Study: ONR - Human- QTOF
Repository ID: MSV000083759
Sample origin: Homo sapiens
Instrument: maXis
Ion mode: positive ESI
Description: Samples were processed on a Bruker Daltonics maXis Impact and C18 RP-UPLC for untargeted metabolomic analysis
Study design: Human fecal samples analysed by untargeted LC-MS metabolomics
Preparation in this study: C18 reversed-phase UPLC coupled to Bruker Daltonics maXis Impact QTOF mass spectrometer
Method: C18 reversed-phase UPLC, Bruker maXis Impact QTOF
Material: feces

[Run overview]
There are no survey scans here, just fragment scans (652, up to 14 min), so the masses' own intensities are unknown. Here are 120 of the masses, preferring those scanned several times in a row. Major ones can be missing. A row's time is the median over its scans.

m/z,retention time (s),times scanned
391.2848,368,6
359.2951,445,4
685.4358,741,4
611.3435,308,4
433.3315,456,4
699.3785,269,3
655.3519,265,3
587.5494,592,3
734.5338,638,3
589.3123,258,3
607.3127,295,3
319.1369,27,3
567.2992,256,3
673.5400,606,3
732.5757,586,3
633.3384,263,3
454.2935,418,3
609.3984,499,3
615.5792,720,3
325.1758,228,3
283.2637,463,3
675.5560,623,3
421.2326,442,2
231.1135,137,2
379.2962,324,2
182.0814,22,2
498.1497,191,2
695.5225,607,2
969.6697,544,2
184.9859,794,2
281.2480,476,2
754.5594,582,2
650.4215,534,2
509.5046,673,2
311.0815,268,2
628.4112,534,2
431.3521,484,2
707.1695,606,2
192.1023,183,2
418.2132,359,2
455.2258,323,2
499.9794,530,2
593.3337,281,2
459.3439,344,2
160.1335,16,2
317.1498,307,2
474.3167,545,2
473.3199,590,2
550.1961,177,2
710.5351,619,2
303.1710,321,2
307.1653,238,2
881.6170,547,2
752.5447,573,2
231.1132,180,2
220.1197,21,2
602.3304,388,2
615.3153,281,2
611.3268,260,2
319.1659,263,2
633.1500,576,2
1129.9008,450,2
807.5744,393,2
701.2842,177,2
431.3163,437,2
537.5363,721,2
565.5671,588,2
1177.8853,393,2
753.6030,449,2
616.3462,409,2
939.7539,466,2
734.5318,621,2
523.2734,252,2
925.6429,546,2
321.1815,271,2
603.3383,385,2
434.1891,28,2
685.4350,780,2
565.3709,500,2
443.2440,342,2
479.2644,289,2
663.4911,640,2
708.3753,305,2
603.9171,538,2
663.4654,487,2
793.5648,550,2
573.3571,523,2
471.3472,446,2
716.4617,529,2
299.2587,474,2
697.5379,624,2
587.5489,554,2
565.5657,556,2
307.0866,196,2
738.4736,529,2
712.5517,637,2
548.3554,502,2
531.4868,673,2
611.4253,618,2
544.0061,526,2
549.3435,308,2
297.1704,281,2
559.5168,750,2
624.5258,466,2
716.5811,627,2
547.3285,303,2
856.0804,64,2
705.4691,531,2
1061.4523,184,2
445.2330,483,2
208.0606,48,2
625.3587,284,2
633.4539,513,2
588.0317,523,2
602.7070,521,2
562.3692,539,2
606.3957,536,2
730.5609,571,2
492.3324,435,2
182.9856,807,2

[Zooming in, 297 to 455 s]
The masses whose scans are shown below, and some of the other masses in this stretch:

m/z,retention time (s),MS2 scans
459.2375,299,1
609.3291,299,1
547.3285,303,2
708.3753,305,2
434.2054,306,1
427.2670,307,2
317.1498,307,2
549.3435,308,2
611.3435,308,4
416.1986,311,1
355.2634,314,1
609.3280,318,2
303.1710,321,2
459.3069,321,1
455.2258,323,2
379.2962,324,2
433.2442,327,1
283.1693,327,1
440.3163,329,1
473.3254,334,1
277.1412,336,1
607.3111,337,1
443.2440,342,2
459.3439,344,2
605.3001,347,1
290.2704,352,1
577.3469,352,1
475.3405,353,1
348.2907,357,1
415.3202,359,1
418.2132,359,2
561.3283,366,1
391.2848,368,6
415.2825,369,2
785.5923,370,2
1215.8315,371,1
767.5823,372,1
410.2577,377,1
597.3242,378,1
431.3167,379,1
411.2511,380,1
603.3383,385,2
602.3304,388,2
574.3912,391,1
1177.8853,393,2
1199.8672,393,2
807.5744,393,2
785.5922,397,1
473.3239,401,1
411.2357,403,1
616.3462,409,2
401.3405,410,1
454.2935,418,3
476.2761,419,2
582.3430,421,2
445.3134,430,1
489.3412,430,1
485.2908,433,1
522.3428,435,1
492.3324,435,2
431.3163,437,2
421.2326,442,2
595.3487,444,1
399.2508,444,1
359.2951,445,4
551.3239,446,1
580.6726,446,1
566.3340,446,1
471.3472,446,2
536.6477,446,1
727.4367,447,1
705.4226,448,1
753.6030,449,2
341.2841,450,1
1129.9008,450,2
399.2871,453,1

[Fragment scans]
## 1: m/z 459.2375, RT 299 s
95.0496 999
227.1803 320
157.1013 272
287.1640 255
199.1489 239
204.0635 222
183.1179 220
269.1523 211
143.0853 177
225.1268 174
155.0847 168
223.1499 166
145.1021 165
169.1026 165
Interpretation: By mass alone: 157.1013 C12H13+, 145.1021 C11H13+, 143.0853 C11H11+, 95.0496 C6H7O+. No confident formula. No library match.

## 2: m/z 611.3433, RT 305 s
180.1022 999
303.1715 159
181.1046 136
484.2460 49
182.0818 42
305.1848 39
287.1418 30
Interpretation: Likely formula C33H46N4O7 ([M+H]+, ion C33H47N4O7+). (p = 0.85). Class: Tetrapyrroles and derivatives.
Peak assignments: 180.1022 C10H14NO2+ | 182.0818 C9H12NO3+ | 303.1715 C17H23N2O3+ | 484.2460 C26H34N3O6+

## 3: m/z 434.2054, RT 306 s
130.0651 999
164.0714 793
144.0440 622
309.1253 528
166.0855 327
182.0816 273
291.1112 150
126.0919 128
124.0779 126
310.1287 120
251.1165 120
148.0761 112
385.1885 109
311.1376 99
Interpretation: Tentative composition C25H28N3O4+. This scan alone may not settle the call. (p = 0.76).
Peak assignments: 126.0919 C7H12NO+ | 130.0651 C9H8N+ | 144.0440 C9H6NO+ | 148.0761 C9H10NO+ | 164.0714 C9H10NO2+ | 182.0816 C9H12NO3+ | 251.1165 C13H17NO4+• | 309.1253 C18H17N2O3+

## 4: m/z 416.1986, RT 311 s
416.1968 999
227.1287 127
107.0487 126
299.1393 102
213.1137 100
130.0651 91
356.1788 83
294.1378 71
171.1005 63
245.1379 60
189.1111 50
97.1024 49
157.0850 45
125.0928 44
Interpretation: Mass differences fit C2H4O2 to 356.1788. By mass alone: 130.0651 C9H8N+. Possible markers: 130.0651 (indole methylene). No confident formula. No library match.

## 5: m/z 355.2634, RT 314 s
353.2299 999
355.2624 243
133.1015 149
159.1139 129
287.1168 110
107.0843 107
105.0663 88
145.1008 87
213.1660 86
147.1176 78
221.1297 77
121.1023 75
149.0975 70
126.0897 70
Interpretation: Tentative composition C24H35O2+. Some main peaks are unassigned, so the spectrum may be mixed.

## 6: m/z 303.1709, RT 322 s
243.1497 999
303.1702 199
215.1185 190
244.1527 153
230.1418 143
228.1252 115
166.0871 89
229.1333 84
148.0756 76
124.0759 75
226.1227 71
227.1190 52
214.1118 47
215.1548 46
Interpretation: Tentatively CCC1=C(C)C(=O)NC1=Cc1[nH]c(C)c(CCC(=O)O)c1C or a related isomer (C17H22N2O3, [M+H]+). (p = 0.52). Class: Tetrapyrroles and derivatives.
Peak assignments: 124.0759 C7H10NO+ | 148.0756 C9H10NO+ | 166.0871 C9H12NO2+ | 215.1185 C13H15N2O+ loss of C4H8O2 | 215.1548 C14H19N2+ loss of C3H4O3 | 226.1227 C15H16NO+ loss of C2H7NO2 | 227.1190 C14H15N2O+ loss of C3H8O2 | 228.1252 C14H16N2O+• | 229.1333 C14H17N2O+ loss of C3H6O2 | 230.1418 C14H18N2O+• | 243.1497 C15H19N2O+ loss of C2H4O2 | 303.1702 C17H23N2O3+ (precursor)
Chance of each structure for C17H22N2O3 [M+H]+: CCC1=C(C)C(=O)NC1=Cc1[nH]c(C)c(CCC(=O)O)c1C: 0.20 | CCC1=C(CC)C(=Cc2[nH]cc(CCC(=O)O)c2C)NC1=O: 0.04 | CCC1=C(C)C(=O)NC1=Cc1cc(C)c(CCCC(=O)O)[nH]1: 0.03 | none of these: 0.73

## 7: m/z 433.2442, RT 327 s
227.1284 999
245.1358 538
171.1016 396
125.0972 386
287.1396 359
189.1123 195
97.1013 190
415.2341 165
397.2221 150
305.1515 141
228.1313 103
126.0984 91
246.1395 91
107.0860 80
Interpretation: Tentative composition C21H37O9+.
Peak assignments: 97.1013 C7H13+ | 107.0860 C8H11+ | 125.0972 C8H13O+ | 171.1016 C9H15O3+ | 189.1123 C9H17O4+ | 227.1284 C12H19O4+ | 397.2221 C21H33O7+ loss of 2 H2O | 415.2341 C21H35O8+ loss of H2O

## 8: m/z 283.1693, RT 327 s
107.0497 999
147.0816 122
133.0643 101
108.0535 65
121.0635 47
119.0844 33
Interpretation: Candidate ion formulas, none certain: C19H23O2+, score 0.60. Top candidate: [M+H]+ of C19H22O2. If C19H23O2+: fragment formulas: 147.0816 C10H11O+, 133.0643 C9H9O+, 107.0497 C7H7O+. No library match.

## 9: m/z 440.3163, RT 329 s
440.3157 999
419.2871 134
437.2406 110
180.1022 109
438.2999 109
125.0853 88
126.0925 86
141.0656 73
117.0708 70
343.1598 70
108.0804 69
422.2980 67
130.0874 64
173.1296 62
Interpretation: Tentative composition C28H42NO3+.

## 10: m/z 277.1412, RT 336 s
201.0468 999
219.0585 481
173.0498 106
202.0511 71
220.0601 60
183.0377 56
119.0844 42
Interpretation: Ion formula C14H22NaO4+; adduct and structure open. This ion alone may not settle the call. Some main peaks are unassigned, so the spectrum may be mixed.

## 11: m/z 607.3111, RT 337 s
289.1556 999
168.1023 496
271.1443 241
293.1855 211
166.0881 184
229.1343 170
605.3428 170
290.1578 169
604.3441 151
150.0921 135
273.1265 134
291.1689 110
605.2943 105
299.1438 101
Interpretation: Tentative composition C33H43N4O7+. (p = 0.51).
Peak assignments: 150.0921 C9H12NO+ | 168.1023 C9H14NO2+ | 229.1343 C14H17N2O+ | 271.1443 C16H19N2O2+ | 273.1265 C18H15N3+• | 289.1556 C16H21N2O3+ | 293.1855 C16H25N2O3+ | 299.1438 C22H19O+

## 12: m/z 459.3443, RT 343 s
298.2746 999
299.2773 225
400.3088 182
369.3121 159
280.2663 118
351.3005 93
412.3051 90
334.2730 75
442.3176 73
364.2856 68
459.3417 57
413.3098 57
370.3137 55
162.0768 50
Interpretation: Tentative composition C24H47N2O6+. (p = 0.76).
Peak assignments: 162.0768 C6H12NO4+ | 298.2746 C18H36NO2+ | 351.3005 C21H39N2O2+ | 364.2856 C22H38NO3+ | 369.3121 C21H41N2O3+ loss of C3H6O3 | 412.3051 C23H42NO5+ loss of CH5NO | 442.3176 C24H44NO6+ loss of NH3 | 459.3417 C24H47N2O6+ (precursor)

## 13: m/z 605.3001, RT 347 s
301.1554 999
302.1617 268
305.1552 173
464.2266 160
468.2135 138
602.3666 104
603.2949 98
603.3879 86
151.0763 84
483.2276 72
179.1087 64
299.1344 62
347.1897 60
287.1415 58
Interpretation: Likely formula C33H40N4O7 ([M+H]+, ion C33H41N4O7+). This scan alone may not settle the call. (p = 0.73).
Peak assignments: 151.0763 C9H11O2+ | 299.1344 C12H19N4O5+ | 301.1554 C17H21N2O3+ | 305.1552 C21H21O2+ | 464.2266 C22H32N4O7+• | 468.2135 C25H30N3O6+ | 483.2276 C30H31N2O4+

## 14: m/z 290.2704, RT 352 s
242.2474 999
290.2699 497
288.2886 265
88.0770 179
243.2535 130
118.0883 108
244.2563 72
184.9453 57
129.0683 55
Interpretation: Tentative composition C16H36NO3+. This scan alone may not settle the call. (p = 0.87).
Peak assignments: 242.2474 C15H32NO+ loss of CH4O2 | 290.2699 C16H36NO3+ (precursor)

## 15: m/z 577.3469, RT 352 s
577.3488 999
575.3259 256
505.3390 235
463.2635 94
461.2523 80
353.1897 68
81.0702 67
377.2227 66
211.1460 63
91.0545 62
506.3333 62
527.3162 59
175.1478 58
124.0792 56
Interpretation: By mass alone: 91.0545 C7H7+, 81.0702 C6H9+. Possible markers: 91.0545 (benzyl or tropylium). No confident formula. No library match.

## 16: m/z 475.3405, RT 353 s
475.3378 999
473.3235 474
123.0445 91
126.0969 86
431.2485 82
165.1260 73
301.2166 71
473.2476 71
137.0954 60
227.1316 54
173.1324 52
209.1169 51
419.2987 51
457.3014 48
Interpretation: Tentative composition C27H48NaO5+. This ion alone may not settle the call.

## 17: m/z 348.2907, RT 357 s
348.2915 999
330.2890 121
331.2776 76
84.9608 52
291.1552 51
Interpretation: Tentative composition C22H38NO2+.

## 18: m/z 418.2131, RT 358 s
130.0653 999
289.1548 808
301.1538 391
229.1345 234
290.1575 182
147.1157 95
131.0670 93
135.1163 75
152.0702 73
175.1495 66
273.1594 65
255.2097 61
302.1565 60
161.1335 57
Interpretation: Likely formula C25H27N3O3 ([M+H]+, ion C25H28N3O3+). (p = 0.85).
Peak assignments: 130.0653 C9H8N+ | 135.1163 C10H15+ | 152.0702 C8H10NO2+ | 161.1335 C12H17+ | 175.1495 C13H19+ | 229.1345 C14H17N2O+ | 273.1594 C16H21N2O2+ | 289.1548 C16H21N2O3+

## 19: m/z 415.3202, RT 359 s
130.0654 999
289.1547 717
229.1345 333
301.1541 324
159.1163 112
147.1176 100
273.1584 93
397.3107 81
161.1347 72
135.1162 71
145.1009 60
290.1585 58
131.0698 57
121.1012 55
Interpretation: Tentative composition C27H43O3+. This scan alone may not settle the call. Some main peaks are unassigned, so the spectrum may be mixed.

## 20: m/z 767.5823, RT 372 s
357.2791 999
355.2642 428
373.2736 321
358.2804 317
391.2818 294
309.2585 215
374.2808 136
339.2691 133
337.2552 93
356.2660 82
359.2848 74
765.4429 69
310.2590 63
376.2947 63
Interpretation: Tentatively CC(CCC(=O)OC1CCC2(C)C(C1)CC(O)C1C2CCC2(C)C(C(C)CCC(=O)O)CCC12)C1CCC2C3C(O)CC4CC(O)CCC4(C)C3CCC12C or a related isomer (C48H78O7, [M+H]+). (p = 0.52). Class: Steroids and steroid derivatives.
Peak assignments: 309.2585 C23H33+ | 339.2691 C24H35O+ | 355.2642 C24H35O2+ | 357.2791 C24H37O2+ | 373.2736 C24H37O3+ | 374.2808 C24H38O3+•
Chance of each structure for C48H78O7 [M+H]+: CC(CCC(=O)OC1CCC2(C)C(CCC3C2CC(O)C2(C)C(C(C)CCC(=O)O)CCC32)C1)C1CCC2C3CCC4CC(O)CCC4(C)C3CC(O)C12C: 0.10 | CC(CCC(=O)OC1CCC2(C)C(C1)CC(O)C1C2CCC2(C)C(C(C)CCC(=O)O)CCC12)C1CCC2C3C(O)CC4CC(O)CCC4(C)C3CCC12C: 0.10 | CC(CCC(=O)O)C1CCC2C3C(O)CC4CC(OC(=O)CCC(C)C5CCC6C7CCC8CC(O)CCC8(C)C7CC(O)C56C)CCC4(C)C3CCC12C: 0.04 | CC(CCC(=O)OC1CCC2(C)C(CCC3C2CC(O)C2(C)C(C(C)CCC(=O)O)CCC32)C1)C1CCC2C3C(O)CC4CC(O)CCC4(C)C3CCC12C: 0.03 | none of these: 0.73

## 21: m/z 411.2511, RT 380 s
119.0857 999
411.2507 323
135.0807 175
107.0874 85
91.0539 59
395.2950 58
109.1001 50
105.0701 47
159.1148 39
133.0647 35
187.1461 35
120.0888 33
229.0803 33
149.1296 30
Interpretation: Tentative composition C24H36NaO4+. This scan alone may not settle the call. (p = 0.70).
Peak assignments: 91.0539 C7H7+ | 105.0701 C8H9+ | 119.0857 C9H11+ | 135.0807 C9H11O+ | 411.2507 C24H36NaO4+ (precursor)
Chance of each structure for C24H36O4 [M+Na]+: 7alpha-hydroxy-3-oxochol-4-en-24-oate, CC(CCC(=O)O)C1CCC2C3C(O)CC4=CC(=O)CCC4(C)C3CCC12C: 0.07 | CC(=O)C12OC(C)(C)OC1CC1C3CC=C4CC(O)CCC4(C)C3CCC12C: 0.03 | none of these: 0.90

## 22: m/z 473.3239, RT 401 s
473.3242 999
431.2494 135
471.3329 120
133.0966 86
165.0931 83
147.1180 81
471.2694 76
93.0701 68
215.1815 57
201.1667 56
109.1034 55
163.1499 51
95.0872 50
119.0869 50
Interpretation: Tentative composition C27H46NaO5+. This scan alone may not settle the call.

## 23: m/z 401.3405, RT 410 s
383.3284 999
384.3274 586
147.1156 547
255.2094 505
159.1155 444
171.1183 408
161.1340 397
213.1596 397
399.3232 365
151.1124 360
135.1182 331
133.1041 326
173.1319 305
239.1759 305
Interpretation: By mass alone: 151.1124 C10H15O+. No confident formula. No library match.

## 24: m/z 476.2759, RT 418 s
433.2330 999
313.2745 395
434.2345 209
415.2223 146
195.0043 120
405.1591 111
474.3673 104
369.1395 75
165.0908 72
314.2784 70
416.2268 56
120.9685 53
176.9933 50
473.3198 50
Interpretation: A weak lead: LPE 16:0, C21H44NO7P, [M+Na]+. (p = 0.59).
Peak assignments: 120.9685 C2H2O4P+ | 165.0908 C10H13O2+ | 176.9933 C3H7NaO5P+ | 195.0043 C3H9NaO6P+ | 313.2745 C19H37O3+ | 415.2223 C19H37NaO6P+ loss of C2H7NO | 433.2330 C19H39NaO7P+ loss of C2H5N

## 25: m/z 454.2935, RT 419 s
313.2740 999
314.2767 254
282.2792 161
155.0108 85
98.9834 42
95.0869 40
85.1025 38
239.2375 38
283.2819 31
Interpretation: Appears at about the same time as scan 24, and the two masses fit one molecule, C21H44NO7P, as [M+Na]+ there and [M+H]+ here. lysophosphatidylethanolamine; LPE 16:0; C21H44NO7P; [M+H]+.
Peak assignments: 98.9834 H4O4P+ | 155.0108 C3H8O5P+ | 282.2792 C18H36NO+ | 313.2740 C19H37O3+

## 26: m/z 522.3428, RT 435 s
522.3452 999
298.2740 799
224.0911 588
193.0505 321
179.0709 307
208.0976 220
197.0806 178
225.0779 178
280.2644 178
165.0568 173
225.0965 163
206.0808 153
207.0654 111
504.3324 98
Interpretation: Mass differences fit H2O to 504.3324. No confident formula. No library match.

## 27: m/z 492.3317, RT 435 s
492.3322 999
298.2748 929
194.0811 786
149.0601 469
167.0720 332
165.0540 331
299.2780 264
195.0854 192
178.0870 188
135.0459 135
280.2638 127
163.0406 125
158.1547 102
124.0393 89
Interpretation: Tentative composition C28H46NO6+. (p = 0.76).
Peak assignments: 124.0393 C6H6NO2+ | 149.0601 C9H9O2+ | 158.1547 C9H20NO+ | 165.0540 C9H9O3+ | 178.0870 C10H12NO2+ | 194.0811 C10H12NO3+ | 280.2638 C18H34NO+ | 298.2748 C18H36NO2+ | 492.3322 C28H46NO6+ (precursor)

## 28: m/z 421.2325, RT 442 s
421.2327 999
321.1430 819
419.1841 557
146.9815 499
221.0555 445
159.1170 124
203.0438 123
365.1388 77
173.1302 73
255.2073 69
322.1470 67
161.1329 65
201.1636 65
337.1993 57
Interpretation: Tentatively Tri(butoxyethyl)phosphate, CCCCOCCOP(=O)(OCCOCCCC)OCCOCCCC (C18H39O7P, [M+Na]+). (p = 0.58). Class: Organic phosphoric acids and derivatives.
Peak assignments: 146.9815 C2H5NaO4P+ | 159.1170 C12H15+ | 161.1329 C12H17+ | 201.1636 C15H21+ | 203.0438 C6H13NaO4P+ | 221.0555 C6H15NaO5P+ | 321.1430 C12H27NaO6P+ | 421.2327 C18H39NaO7P+ (precursor)
Chance of each structure for C18H39O7P [M+Na]+: Tri(butoxyethyl)phosphate, CCCCOCCOP(=O)(OCCOCCCC)OCCOCCCC: 0.63 | none of these: 0.37

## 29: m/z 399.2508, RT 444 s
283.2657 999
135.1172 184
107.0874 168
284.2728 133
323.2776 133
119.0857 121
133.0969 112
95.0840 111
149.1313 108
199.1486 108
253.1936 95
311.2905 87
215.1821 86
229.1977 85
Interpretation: Elutes with scan 28, and the two masses fit one molecule, C18H39O7P, as [M+Na]+ there and [M+H]+ here. That would make the ion C18H40O7P+.

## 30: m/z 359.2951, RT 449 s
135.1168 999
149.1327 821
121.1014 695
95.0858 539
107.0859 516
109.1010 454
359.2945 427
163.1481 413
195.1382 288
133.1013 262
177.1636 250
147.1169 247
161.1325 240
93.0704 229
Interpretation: Ion formula C24H39O2+; adduct and structure open. (p = 1.00). Class: Steroids and steroid derivatives.
Peak assignments: 93.0704 C7H9+ | 95.0858 C7H11+ | 107.0859 C8H11+ | 109.1010 C8H13+ | 121.1014 C9H13+ | 133.1013 C10H13+ | 135.1168 C10H15+ | 147.1169 C11H15+ | 149.1327 C11H17+ | 161.1325 C12H17+ | 163.1481 C12H19+ | 177.1636 C13H21+ | 195.1382 C12H19O2+ | 359.2945 C24H39O2+ (precursor)

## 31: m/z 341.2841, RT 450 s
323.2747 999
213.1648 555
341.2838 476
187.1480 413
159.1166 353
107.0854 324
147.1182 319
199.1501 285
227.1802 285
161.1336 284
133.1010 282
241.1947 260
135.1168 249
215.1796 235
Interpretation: Likely formula C24H40O3 ([M+H-2H2O]+, ion C24H37O+). (p = 0.79). Class: Steroids and steroid derivatives.
Peak assignments: 107.0854 C8H11+ | 133.1010 C10H13+ | 135.1168 C10H15+ | 159.1166 C12H15+ | 161.1336 C12H17+ | 187.1480 C14H19+ | 213.1648 C16H21+ | 215.1796 C16H23+ | 227.1802 C17H23+ | 241.1947 C18H25+ | 323.2747 C24H35+ loss of H2O | 341.2838 C24H37O+ (precursor)
Chance of each structure: CC(CCC=O)C1CCC2C3C(O)CC4CCCCC4(C)C3CC(O)C12C as [M+H-2H2O]+: 0.06 | CC(CCC=O)C1CCC2C3CCC4CC(=O)CCC4(C)C3CCC12C as [M+H-H2O]+: 0.05 | Lithocholic acid, CC(CCC(=O)O)C1CCC2C3CCC4CC(O)CCC4(C)C3CCC12C as [M+H-2H2O]+: 0.04 | CC(CCC=O)C1CCC2C3CC(O)C4CC(O)CCC4(C)C3CCC12C as [M+H-2H2O]+: 0.03 | none of these: 0.82

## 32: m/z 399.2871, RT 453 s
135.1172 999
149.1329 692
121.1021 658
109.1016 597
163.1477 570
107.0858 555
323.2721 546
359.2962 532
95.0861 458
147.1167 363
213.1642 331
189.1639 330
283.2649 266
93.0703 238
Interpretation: Comes out with scan 31, and the two masses fit one molecule, C24H40O3, as [M+H-2H2O]+ there and [M+Na]+ here. Tentative: Lithocholic acid (C24H40O3, [M+Na]+), CC(CCC(=O)O)C1CCC2C3CCC4CC(O)CCC4(C)C3CCC12C, or a close isomer. Class: Lipids and lipid-like molecules > Steroids and steroid derivatives.
Peak assignments: 95.0861 C7H11+ | 107.0858 C8H11+ | 109.1016 C8H13+ | 121.1021 C9H13+ | 135.1172 C10H15+ | 147.1167 C11H15+ | 149.1329 C11H17+ | 163.1477 C12H19+ | 189.1639 C14H21+ | 213.1642 C16H21+ | 359.2962 C24H39O2+ loss of HNaO

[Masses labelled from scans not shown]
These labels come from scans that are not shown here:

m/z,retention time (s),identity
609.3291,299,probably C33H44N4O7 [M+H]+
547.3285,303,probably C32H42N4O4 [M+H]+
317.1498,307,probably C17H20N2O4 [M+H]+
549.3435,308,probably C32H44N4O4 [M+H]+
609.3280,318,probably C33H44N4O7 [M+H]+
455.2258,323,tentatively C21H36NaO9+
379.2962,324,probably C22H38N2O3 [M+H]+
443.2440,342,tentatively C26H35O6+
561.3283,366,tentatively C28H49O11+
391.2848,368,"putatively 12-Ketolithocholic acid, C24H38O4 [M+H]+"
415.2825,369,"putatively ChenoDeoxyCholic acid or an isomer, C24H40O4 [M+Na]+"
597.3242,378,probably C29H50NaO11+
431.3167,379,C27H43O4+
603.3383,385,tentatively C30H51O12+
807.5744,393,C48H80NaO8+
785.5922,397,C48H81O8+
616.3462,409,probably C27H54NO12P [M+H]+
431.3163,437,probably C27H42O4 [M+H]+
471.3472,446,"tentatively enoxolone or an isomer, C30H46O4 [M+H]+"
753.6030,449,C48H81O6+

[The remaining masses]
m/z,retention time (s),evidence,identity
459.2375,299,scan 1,unknown
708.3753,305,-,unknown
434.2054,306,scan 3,tentatively C25H28N3O4+
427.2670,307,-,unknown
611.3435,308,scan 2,probably C33H46N4O7 [M+H]+
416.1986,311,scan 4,unknown
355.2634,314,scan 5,tentatively C24H35O2+ (the spectrum may be mixed)
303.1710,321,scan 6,"tentatively CCC1=C(C)C(=O)NC1=Cc1[nH]c(C)c(CCC(=O)O)c1C or an isomer, C17H22N2O3 [M+H]+"
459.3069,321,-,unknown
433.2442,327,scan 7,tentatively C21H37O9+
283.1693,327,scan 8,unknown
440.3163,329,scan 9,tentatively C28H42NO3+
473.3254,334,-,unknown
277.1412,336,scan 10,probably C14H22NaO4+ (the spectrum may be mixed)
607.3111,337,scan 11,tentatively C33H43N4O7+
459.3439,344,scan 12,tentatively C24H47N2O6+
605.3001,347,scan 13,probably C33H40N4O7 [M+H]+
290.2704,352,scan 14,tentatively C16H36NO3+
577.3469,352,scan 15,unknown
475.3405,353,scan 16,tentatively C27H48NaO5+
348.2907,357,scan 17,tentatively C22H38NO2+
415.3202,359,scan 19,tentatively C27H43O3+ (the spectrum may be mixed)
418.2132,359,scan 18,probably C25H27N3O3 [M+H]+
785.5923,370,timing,probably [2M+H]+ of the molecule that gives 415.2825 (putatively ChenoDeoxyCholic acid or an isomer)
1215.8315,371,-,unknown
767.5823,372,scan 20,"tentatively CC(CCC(=O)OC1CCC2(C)C(C1)CC(O)C1C2CCC2(C)C(C(C)CCC(=O)O)CCC12)C1CCC2C3C(O)CC4CC(O)CCC4(C)C3CCC12C or an isomer, C48H78O7 [M+H]+"
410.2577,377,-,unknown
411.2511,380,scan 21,tentatively C24H36NaO4+
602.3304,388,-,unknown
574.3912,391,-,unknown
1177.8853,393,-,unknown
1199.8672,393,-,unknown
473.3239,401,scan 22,tentatively C27H46NaO5+
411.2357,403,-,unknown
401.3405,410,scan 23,unknown
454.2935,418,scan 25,"LPE 16:0, C21H44NO7P [M+H]+"
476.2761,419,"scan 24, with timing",probably [M+Na]+ of the molecule that gives 454.2935 (LPE 16:0)
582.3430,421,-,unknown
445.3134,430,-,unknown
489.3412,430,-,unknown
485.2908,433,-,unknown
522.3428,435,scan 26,unknown
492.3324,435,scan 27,tentatively C28H46NO6+
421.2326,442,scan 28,"tentatively Tri(butoxyethyl)phosphate, C18H39O7P [M+Na]+, usually a lab contaminant"
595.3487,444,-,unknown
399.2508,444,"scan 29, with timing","probably [M+H]+ of the molecule that gives 421.2326 (tentatively Tri(butoxyethyl)phosphate), usually a lab contaminant"
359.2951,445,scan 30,C24H39O2+
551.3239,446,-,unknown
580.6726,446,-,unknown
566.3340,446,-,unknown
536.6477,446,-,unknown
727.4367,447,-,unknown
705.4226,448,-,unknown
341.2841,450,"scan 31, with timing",probably [M+H-2H2O]+ of the molecule that gives 399.2871 (tentatively Lithocholic acid or an isomer)
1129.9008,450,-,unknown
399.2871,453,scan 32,"tentatively Lithocholic acid or an isomer, C24H40O3 [M+Na]+"

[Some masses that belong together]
- At 369 s, 2 masses probably come from one molecule, putatively ChenoDeoxyCholic acid or an isomer (C24H40O4): 415.2825 [M+Na]+ and 785.5923 [2M+H]+.
- At 418 s, 2 masses probably come from one molecule, LPE 16:0 (C21H44NO7P): 454.2935 [M+H]+ and 476.2761 [M+Na]+.
- At 442 s, 2 masses probably come from one molecule, tentatively Tri(butoxyethyl)phosphate (C18H39O7P), usually a lab contaminant: 421.2326 [M+Na]+ and 399.2508 [M+H]+.
- At 453 s, 2 masses probably come from one molecule, tentatively Lithocholic acid or an isomer (C24H40O3): 399.2871 [M+Na]+ and 341.2841 [M+H-2H2O]+.